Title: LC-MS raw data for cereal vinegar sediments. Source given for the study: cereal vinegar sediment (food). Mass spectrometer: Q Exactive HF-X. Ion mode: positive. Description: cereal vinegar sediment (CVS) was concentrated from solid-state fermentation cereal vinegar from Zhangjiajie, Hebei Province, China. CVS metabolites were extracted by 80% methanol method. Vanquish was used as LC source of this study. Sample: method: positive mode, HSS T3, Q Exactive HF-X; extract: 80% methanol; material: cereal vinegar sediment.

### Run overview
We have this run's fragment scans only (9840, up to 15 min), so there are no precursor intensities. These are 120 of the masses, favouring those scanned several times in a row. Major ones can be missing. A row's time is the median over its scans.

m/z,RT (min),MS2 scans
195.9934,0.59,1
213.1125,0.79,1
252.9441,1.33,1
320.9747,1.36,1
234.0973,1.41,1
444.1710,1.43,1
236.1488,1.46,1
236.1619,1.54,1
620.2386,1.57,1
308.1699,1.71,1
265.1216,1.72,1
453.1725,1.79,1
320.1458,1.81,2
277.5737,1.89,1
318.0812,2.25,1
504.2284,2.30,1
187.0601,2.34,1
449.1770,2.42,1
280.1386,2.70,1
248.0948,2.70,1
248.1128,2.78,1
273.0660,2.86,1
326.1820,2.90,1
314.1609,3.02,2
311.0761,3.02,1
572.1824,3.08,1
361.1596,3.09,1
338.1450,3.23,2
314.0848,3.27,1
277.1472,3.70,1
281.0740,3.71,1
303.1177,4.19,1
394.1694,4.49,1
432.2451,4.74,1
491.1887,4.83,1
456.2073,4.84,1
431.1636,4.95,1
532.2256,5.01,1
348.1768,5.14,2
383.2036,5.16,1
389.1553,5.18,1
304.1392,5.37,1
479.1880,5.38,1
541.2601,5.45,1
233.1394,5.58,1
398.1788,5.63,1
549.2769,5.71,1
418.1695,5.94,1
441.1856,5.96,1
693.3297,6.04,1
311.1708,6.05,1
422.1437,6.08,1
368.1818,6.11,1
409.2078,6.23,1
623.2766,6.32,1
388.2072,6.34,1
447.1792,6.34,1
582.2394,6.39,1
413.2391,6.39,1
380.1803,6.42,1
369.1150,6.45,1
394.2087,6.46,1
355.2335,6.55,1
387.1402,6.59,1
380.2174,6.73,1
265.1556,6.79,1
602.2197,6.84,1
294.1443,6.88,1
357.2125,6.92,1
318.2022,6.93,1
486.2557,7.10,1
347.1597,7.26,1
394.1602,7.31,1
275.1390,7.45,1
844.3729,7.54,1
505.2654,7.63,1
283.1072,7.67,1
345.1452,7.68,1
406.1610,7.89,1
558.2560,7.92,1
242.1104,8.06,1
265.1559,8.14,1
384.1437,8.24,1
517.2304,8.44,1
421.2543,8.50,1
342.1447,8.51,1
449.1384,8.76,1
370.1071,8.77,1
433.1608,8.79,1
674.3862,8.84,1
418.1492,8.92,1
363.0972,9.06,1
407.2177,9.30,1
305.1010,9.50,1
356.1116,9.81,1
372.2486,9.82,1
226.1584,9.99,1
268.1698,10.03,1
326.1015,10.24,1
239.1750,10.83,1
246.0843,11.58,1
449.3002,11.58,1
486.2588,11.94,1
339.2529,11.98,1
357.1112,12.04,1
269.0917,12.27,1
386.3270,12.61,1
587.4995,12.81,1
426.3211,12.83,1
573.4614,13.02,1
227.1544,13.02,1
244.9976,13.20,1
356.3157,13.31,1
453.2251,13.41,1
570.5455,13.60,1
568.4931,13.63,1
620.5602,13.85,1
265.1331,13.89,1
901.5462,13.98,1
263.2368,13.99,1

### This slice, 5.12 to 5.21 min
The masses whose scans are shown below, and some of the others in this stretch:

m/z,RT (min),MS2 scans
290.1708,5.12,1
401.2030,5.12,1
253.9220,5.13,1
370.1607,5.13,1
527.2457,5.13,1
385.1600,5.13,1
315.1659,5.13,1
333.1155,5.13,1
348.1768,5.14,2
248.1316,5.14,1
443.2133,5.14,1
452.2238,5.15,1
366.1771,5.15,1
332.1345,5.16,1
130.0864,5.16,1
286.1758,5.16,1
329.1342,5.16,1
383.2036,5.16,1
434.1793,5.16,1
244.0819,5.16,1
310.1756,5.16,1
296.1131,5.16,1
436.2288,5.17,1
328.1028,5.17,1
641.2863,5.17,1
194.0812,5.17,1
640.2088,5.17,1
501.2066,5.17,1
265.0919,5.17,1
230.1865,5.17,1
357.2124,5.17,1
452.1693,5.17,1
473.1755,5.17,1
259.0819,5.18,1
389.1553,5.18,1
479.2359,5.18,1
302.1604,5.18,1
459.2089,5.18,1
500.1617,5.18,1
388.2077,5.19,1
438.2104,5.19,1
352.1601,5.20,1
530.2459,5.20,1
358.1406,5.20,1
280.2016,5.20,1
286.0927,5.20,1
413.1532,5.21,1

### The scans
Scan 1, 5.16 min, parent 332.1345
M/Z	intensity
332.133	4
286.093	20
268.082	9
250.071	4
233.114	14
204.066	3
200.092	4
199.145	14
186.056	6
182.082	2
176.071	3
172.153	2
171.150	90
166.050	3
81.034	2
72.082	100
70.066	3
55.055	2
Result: Precursor loses C2H6O to 286.093. Low-mass fragments fit 72.082 C4H10N+. No confident formula. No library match.

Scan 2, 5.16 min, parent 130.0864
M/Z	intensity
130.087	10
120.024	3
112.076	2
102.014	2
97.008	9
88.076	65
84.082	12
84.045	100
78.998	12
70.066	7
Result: Composition C6H12NO2+; not identified further.
Peak assignments: 70.066 C4H8N+ loss of C2H4O2; 84.045 C4H6NO+ loss of C2H6O; 84.082 C5H10N+ loss of CH2O2; 88.076 C4H10NO+ loss of C2H2O; 130.087 C6H12NO2+ precursor

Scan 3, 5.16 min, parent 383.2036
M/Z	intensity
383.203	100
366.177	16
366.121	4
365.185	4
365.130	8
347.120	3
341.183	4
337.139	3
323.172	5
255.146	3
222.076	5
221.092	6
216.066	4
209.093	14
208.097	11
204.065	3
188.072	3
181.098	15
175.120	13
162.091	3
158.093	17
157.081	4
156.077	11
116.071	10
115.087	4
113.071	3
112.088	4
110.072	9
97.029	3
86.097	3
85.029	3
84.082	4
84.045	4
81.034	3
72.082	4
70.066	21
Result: Ion C16H27N6O5+, likely [M+H]+ of C16H26N6O5; structure open.
Peak assignments: 70.066 C4H8N+; 72.082 C4H10N+; 81.034 C5H5O+; 84.045 C4H6NO+; 84.082 C5H10N+; 85.029 C4H5O2+; 86.097 C5H12N+; 97.029 C5H5O2+; 110.072 C5H8N3+; 112.088 C5H10N3+; 113.071 C5H9N2O+; 115.087 C5H11N2O+; 116.071 C5H10NO2+; 156.077 C6H10N3O2+; 158.093 C6H12N3O2+; 162.091 C8H10N4+•; 175.120 C6H15N4O2+; 181.098 C9H13N2O2+; 188.072 C11H10NO2+ loss of C5H17N5O3; 204.065 C9H8N4O2+•; 208.097 C9H12N4O2+•; 209.093 C10H13N2O3+ loss of C6H14N4O2; 221.092 C11H13N2O3+ loss of C5H14N4O2; 222.076 C11H12NO4+ loss of C5H15N5O; 255.146 C11H19N4O3+ loss of C5H8N2O2; 323.172 C15H23N4O4+ loss of CH4N2O; 337.139 C14H19N5O5+•; 341.183 C15H25N4O5+ loss of CH2N2; 383.203 C16H27N6O5+ precursor

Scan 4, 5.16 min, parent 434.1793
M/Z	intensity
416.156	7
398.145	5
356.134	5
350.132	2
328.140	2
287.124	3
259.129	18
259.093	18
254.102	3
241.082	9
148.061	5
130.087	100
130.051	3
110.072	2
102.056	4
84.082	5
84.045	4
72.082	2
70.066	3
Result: Low-mass fragments fit 130.087 C6H12NO2+, 84.082 C5H10N+. No confident formula. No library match.

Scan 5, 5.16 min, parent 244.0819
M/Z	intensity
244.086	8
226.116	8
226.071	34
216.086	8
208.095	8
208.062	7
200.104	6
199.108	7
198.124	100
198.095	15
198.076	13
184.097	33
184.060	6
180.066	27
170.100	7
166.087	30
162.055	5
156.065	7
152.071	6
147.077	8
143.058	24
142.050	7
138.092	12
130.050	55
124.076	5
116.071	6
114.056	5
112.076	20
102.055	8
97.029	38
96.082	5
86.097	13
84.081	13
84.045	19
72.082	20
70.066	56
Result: Ion C10H14NO6+, likely [M+H]+ of C10H13NO6; structure open.
Peak assignments: 70.066 C4H8N+ loss of C6H6O6; 72.082 C4H10N+ loss of C6H4O6; 84.045 C4H6NO+ loss of C6H8O5; 84.081 C5H10N+ loss of C5H4O6; 96.082 C6H10N+ loss of C4H4O6; 97.029 C5H5O2+ loss of C5H9NO4; 102.055 C4H8NO2+ loss of C6H6O4; 112.076 C6H10NO+ loss of C4H4O5; 114.056 C5H8NO2+ loss of C5H6O4; 116.071 C5H10NO2+ loss of C5H4O4; 124.076 C7H10NO+ loss of C3H4O5; 130.050 C5H8NO3+ loss of C5H6O3; 138.092 C8H12NO+ loss of C2H2O5; 142.050 C6H8NO3+ loss of C4H6O3; 152.071 C8H10NO2+ loss of C2H4O4; 162.055 C9H8NO2+; 166.087 C9H12NO2+ loss of CH2O4; 180.066 C9H10NO3+ loss of CH2O2 + H2O; 198.076 C9H12NO4+ loss of CH2O2; 208.062 C10H10NO4+ loss of 2 H2O; 226.071 C10H12NO5+ loss of H2O

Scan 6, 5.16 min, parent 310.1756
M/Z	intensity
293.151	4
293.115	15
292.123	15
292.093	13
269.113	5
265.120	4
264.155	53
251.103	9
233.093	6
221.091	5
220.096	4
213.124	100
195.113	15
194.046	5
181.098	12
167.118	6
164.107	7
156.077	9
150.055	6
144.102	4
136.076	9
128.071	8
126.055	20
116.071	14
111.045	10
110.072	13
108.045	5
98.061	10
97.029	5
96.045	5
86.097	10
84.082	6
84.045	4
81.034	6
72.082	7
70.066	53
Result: Tentatively Pro-Pro-Pro, O=C(O)C1CCCN1C(=O)C1CCCN1C(=O)C1CCCN1 or a related isomer (C15H23N3O4, [M+H]+).
Chance of each structure for C15H23N3O4 [M+H]+: Pro-Pro-Pro, O=C(O)C1CCCN1C(=O)C1CCCN1C(=O)C1CCCN1 0.29; something else 0.71
Peak assignments: 70.066 C4H8N+; 72.082 C4H10N+; 81.034 C5H5O+; 84.045 C4H6NO+; 84.082 C5H10N+; 86.097 C5H12N+; 96.045 C5H6NO+; 97.029 C5H5O2+; 98.061 C5H8NO+; 108.045 C6H6NO+; 110.072 C5H8N3+; 111.045 C6H7O2+ loss of C9H17N3O2; 116.071 C5H10NO2+ loss of C10H14N2O2; 126.055 C6H8NO2+ loss of C9H16N2O2; 128.071 C6H10NO2+ loss of C9H14N2O2; 136.076 C8H10NO+ loss of C7H14N2O3; 144.102 C7H14NO2+ loss of C8H10N2O2; 150.055 C8H8NO2+ loss of C7H16N2O2; 156.077 C6H10N3O2+ loss of C9H14O2; 164.107 C10H14NO+ loss of C5H10N2O3; 167.118 C9H15N2O+ loss of C6H9NO3; 181.098 C9H13N2O2+ loss of C6H11NO2; 194.046 C9H8NO4+ loss of C6H16N2; 195.113 C10H15N2O2+ loss of C5H9NO2; 213.124 C10H17N2O3+ loss of C5H7NO; 233.093 C12H13N2O3+; 265.120 C13H17N2O4+ loss of C2H7N; 293.151 C15H21N2O4+ loss of NH3

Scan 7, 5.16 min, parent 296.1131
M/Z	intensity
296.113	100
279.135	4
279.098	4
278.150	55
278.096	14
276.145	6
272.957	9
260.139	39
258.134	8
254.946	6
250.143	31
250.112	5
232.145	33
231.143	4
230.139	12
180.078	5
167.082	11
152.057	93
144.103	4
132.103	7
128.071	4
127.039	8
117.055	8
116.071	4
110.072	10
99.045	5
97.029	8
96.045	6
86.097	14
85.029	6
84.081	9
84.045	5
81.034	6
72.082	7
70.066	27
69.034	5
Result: Best ion formula, uncertain: C14H18NO6+. The call may need more than this one scan. Some main peaks are unassigned, so the spectrum may be mixed.

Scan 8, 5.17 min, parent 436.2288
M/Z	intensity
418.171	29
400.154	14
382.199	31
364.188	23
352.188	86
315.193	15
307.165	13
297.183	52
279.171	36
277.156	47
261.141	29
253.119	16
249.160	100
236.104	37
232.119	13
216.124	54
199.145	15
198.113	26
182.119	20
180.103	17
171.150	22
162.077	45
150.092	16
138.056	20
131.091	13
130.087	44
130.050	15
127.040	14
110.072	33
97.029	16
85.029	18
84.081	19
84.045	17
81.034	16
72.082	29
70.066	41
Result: Precursor loses 3 H2O to 382.199. Low-mass fragments fit 171.150 C9H19N2O+, 162.077 C6H12NO4+, 150.092 C9H12NO+, 138.056 C7H8NO2+, 130.087 C6H12NO2+, 130.050 C5H8NO3+, 127.040 C6H7O3+, 110.072 C5H8N3+, 97.029 C5H5O2+, 85.029 C4H5O2+, 84.081 C5H10N+, 84.045 C4H6NO+, 81.034 C5H5O+, 72.082 C4H10N+, 70.066 C4H8N+. Candidate ion formulas, none certain: C18H34N3O9+ 0.17. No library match.

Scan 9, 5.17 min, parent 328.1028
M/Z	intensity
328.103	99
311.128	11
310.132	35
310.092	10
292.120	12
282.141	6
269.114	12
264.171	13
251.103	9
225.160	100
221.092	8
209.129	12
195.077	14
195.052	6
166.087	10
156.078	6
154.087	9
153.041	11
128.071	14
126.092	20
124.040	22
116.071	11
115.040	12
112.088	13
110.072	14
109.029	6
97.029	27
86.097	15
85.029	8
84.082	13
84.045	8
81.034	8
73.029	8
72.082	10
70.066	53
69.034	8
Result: Low-mass fragments fit 156.078 C6H10N3O2+, 154.087 C8H12NO2+, 128.071 C6H10NO2+, 126.092 C7H12NO+, 124.040 C6H6NO2+, 116.071 C5H10NO2+, 115.040 C5H7O3+, 112.088 C5H10N3+, 110.072 C5H8N3+, 109.029 C6H5O2+, 97.029 C5H5O2+, 86.097 C5H12N+, 85.029 C4H5O2+, 84.082 C5H10N+, 84.045 C4H6NO+, 81.034 C5H5O+, 73.029 C3H5O2+, 72.082 C4H10N+, 70.066 C4H8N+. No confident formula. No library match.

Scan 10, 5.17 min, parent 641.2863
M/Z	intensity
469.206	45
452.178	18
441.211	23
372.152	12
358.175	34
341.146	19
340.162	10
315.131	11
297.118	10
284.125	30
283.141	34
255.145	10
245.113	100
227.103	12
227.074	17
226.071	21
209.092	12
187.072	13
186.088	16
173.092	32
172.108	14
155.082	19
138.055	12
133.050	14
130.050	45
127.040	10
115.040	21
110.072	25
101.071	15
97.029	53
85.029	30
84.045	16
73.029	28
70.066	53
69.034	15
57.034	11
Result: Best ion formula, uncertain: C25H45N4O15+.
Peak assignments: 57.034 C3H5O+; 69.034 C4H5O+; 70.066 C4H8N+; 73.029 C3H5O2+; 84.045 C4H6NO+; 85.029 C4H5O2+; 97.029 C5H5O2+; 101.071 C4H9N2O+; 110.072 C5H8N3+; 115.040 C5H7O3+; 127.040 C6H7O3+; 130.050 C5H8NO3+; 133.050 C5H9O4+; 138.055 C7H8NO2+; 155.082 C7H11N2O2+; 172.108 C7H14N3O2+; 173.092 C7H13N2O3+; 186.088 C7H12N3O3+; 187.072 C7H11N2O4+; 209.092 C10H13N2O3+; 226.071 C10H12NO5+; 227.074 C17H9N+•; 227.103 C10H15N2O4+; 245.113 C10H17N2O5+; 284.125 C12H18N3O5+; 315.131 C12H19N4O6+; 340.162 C13H26NO9+; 341.146 C13H25O10+; 358.175 C16H26N2O7+•; 372.152 C13H26NO11+; 441.211 C17H33N2O11+; 452.178 C18H30NO12+ loss of C7H15N3O3; 469.206 C18H33N2O12+ loss of C7H12N2O3

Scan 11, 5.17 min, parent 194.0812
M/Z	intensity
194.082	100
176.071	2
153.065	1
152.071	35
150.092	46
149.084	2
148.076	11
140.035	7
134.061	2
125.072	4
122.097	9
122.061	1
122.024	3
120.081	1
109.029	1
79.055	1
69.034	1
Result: Composition C10H12NO3+; not identified further.
Peak assignments: 122.024 C6H4NO2+ loss of C4H8O; 122.097 C8H12N+ loss of C2O3; 134.061 C8H8NO+ loss of C2H4O2; 140.035 C6H6NO3+ loss of C4H6; 148.076 C9H10NO+ loss of CH2O2; 150.092 C9H12NO+ loss of CO2; 152.071 C8H10NO2+ loss of C2H2O; 176.071 C10H10NO2+ loss of H2O; 194.082 C10H12NO3+ precursor

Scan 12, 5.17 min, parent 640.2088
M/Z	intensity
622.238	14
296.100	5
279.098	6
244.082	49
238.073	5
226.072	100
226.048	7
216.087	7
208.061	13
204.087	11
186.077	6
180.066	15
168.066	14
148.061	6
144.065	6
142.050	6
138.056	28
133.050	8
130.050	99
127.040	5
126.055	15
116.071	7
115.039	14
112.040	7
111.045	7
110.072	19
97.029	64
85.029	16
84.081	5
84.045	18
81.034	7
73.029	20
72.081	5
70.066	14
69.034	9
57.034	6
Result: Low-mass fragments fit 148.061 C5H10NO4+, 142.050 C6H8NO3+, 138.056 C7H8NO2+, 130.050 C5H8NO3+, 127.040 C6H7O3+, 126.055 C6H8NO2+, 116.071 C5H10NO2+, 115.039 C5H7O3+, 112.040 C5H6NO2+, 111.045 C6H7O2+, 110.072 C5H8N3+, 97.029 C5H5O2+, 85.029 C4H5O2+, 84.045 C4H6NO+, 81.034 C5H5O+, 70.066 C4H8N+, 69.034 C4H5O+, 57.034 C3H5O+. No confident formula. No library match.

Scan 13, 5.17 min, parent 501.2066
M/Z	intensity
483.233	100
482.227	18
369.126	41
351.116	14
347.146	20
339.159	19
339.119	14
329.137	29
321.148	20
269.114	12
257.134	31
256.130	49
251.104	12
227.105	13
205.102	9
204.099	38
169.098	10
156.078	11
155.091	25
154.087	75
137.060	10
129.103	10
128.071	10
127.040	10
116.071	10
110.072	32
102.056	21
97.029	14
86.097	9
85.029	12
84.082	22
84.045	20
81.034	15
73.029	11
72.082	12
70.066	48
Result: Low-mass fragments fit 169.098 C8H13N2O2+, 156.078 C6H10N3O2+, 154.087 C8H12NO2+, 129.103 C6H13N2O+, 128.071 C6H10NO2+, 127.040 C6H7O3+, 116.071 C5H10NO2+, 110.072 C5H8N3+, 102.056 C4H8NO2+, 97.029 C5H5O2+, 86.097 C5H12N+, 85.029 C4H5O2+, 84.082 C5H10N+, 84.045 C4H6NO+, 81.034 C5H5O+, 73.029 C3H5O2+, 70.066 C4H8N+. No confident formula. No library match.

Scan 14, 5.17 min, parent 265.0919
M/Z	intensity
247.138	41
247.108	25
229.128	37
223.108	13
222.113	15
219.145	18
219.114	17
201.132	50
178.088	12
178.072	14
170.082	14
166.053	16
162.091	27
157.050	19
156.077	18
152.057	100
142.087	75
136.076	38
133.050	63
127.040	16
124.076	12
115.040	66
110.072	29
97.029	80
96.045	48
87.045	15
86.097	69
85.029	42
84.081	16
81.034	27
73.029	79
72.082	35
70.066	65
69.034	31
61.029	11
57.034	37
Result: The ion at 133.050 would be the monomer if this is a proton-bound dimer. Precursor loses C5H8O4 to 133.050, C6H12O6 to 85.029. Low-mass fragments fit 170.082 C8H12NO3+, 157.050 C7H9O4+, 156.077 C6H10N3O2+, 142.087 C7H12NO2+, 136.076 C8H10NO+, 133.050 C5H9O4+, 127.040 C6H7O3+, 124.076 C7H10NO+, 115.040 C5H7O3+, 110.072 C5H8N3+, 97.029 C5H5O2+, 96.045 C5H6NO+, 87.045 C4H7O2+, 86.097 C5H12N+, 85.029 C4H5O2+, 84.081 C5H10N+, 81.034 C5H5O+, 73.029 C3H5O2+, 72.082 C4H10N+, 70.066 C4H8N+, 69.034 C4H5O+, 61.029 C2H5O2+. No confident formula. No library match.

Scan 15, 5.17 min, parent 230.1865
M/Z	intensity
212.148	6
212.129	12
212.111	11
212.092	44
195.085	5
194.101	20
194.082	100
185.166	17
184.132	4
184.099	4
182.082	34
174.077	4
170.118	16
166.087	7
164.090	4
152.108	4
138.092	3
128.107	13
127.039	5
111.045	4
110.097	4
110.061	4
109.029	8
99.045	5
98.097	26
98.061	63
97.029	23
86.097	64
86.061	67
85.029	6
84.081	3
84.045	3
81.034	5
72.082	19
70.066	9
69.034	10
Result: Best ion formula, uncertain: C11H24N3O2+. The call may need more than this one scan.
Peak assignments: 69.034 C4H5O+ loss of C7H19N3O; 70.066 C4H8N+ loss of C7H16N2O2; 72.082 C4H10N+ loss of C7H14N2O2; 81.034 C5H5O+; 85.029 C4H5O2+ loss of C7H19N3; 86.061 C4H8NO+ loss of C7H16N2O; 86.097 C5H12N+ loss of C6H12N2O2; 97.029 C5H5O2+; 98.061 C5H8NO+ loss of C6H16N2O; 98.097 C6H12N+ loss of C5H12N2O2; 99.045 C5H7O2+ loss of C6H17N3; 109.029 C6H5O2+; 110.061 C6H8NO+; 110.097 C7H12N+ loss of C4H12N2O2; 111.045 C6H7O2+; 128.107 C7H14NO+ loss of C4H10N2O; 170.118 C9H16NO2+ loss of C2H8N2; 185.166 C10H21N2O+ loss of CH3NO

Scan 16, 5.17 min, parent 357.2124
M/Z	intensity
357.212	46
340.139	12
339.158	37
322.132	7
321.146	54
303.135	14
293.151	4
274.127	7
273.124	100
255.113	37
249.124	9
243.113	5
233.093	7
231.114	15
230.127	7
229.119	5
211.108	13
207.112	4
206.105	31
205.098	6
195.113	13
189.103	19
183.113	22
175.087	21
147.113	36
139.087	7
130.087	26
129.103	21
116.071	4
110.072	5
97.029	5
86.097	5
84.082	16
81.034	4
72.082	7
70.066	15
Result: Low-mass fragments fit 147.113 C6H15N2O2+, 139.087 C7H11N2O+, 130.087 C6H12NO2+, 129.103 C6H13N2O+, 84.082 C5H10N+, 72.082 C4H10N+, 70.066 C4H8N+. No confident formula. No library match.

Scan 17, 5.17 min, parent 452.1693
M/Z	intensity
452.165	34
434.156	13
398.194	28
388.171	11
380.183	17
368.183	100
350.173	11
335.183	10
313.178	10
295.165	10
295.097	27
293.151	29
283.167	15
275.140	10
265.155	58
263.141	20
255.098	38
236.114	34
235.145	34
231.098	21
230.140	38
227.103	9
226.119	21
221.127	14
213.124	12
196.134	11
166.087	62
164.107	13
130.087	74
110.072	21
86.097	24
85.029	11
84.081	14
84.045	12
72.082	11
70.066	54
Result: Candidate ion formulas, none certain: C17H30N3O9S+ 0.74. Top candidate: [M+H]+ of C17H29N3O9S. Under C17H30N3O9S+: fragments: 368.183 C17H26N3O6+, 350.173 C17H24N3O5+, 335.183 C14H27N2O7+, 313.178 C15H25N2O5+, 295.097 C10H19N2O6S+, 293.151 C15H21N2O4+, 283.167 C14H23N2O4+, 275.140 C15H19N2O3+, 265.155 C14H21N2O3+, 263.141 C14H19N2O3+, 255.098 C11H15N2O5+, 236.114 C9H18NO6+, 235.145 C13H19N2O2+, 231.098 C9H15N2O5+, 230.140 C11H20NO4+, 227.103 C10H15N2O4+, 226.119 C10H16N3O3+, 213.124 C10H17N2O3+, 196.134 C11H18NO2+, 166.087 C9H12NO2+, 130.087 C6H12NO2+, 110.072 C5H8N3+, 86.097 C5H12N+, 85.029 C4H5O2+, 84.081 C5H10N+, 84.045 C4H6NO+, 72.082 C4H10N+, 70.066 C4H8N+. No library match.

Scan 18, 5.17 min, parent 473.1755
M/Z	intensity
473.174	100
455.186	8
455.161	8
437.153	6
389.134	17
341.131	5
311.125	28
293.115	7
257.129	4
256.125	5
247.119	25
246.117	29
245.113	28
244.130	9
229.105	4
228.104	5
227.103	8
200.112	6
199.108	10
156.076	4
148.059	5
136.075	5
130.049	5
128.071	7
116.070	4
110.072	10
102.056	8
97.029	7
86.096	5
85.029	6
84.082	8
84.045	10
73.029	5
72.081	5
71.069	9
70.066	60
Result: Precursor loses C6H10O5 to 311.125. Low-mass fragments fit 128.071 C6H10NO2+, 110.072 C5H8N3+, 102.056 C4H8NO2+, 97.029 C5H5O2+, 86.096 C5H12N+, 85.029 C4H5O2+, 84.082 C5H10N+, 84.045 C4H6NO+, 73.029 C3H5O2+, 72.081 C4H10N+, 70.066 C4H8N+. No confident formula. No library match.

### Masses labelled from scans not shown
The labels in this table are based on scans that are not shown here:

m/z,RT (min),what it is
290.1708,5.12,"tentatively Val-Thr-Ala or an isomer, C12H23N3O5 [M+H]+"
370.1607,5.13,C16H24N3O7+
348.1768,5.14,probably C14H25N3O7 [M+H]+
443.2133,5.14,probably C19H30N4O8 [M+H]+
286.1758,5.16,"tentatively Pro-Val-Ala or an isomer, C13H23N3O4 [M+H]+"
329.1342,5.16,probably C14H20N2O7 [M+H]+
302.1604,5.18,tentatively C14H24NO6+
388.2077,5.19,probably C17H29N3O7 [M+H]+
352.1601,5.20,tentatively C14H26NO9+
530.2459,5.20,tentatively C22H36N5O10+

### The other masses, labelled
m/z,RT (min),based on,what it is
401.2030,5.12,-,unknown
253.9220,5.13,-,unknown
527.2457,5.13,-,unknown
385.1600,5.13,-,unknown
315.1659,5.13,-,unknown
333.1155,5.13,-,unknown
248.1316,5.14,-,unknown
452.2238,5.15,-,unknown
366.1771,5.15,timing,probably [M+H-NH3]+ of the molecule that gives 383.2036 (C16H26N6O5)
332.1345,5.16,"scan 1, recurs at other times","unknown (perhaps background, or a peak's tail)"
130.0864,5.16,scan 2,C6H12NO2+
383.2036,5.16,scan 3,probably C16H26N6O5 [M+H]+
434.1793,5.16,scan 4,unknown
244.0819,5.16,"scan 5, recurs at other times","probably C10H13NO6 [M+H]+ (perhaps background, or a peak's tail)"
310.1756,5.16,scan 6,"tentatively Pro-Pro-Pro or an isomer, C15H23N3O4 [M+H]+"
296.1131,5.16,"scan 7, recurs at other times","tentatively C14H18NO6+ (the spectrum may be mixed) (perhaps background, or a peak's tail)"
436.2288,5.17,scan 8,unknown
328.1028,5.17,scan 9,unknown
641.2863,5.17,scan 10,tentatively C25H45N4O15+
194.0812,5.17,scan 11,C10H12NO3+
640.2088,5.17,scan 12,unknown
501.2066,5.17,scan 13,unknown
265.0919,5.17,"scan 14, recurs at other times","unknown (perhaps background, or a peak's tail)"
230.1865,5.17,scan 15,tentatively C11H24N3O2+
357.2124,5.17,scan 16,unknown
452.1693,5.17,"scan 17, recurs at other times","unknown (perhaps background, or a peak's tail)"
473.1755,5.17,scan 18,unknown
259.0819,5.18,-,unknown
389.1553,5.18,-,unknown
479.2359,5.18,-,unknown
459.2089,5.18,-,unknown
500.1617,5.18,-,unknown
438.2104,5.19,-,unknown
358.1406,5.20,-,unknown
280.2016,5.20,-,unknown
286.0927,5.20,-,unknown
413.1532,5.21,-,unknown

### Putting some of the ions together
- At 5.16 min, 2 masses probably come from one molecule, C16H26N6O5: 383.2036 [M+H]+ and 366.1771 [M+H-NH3]+.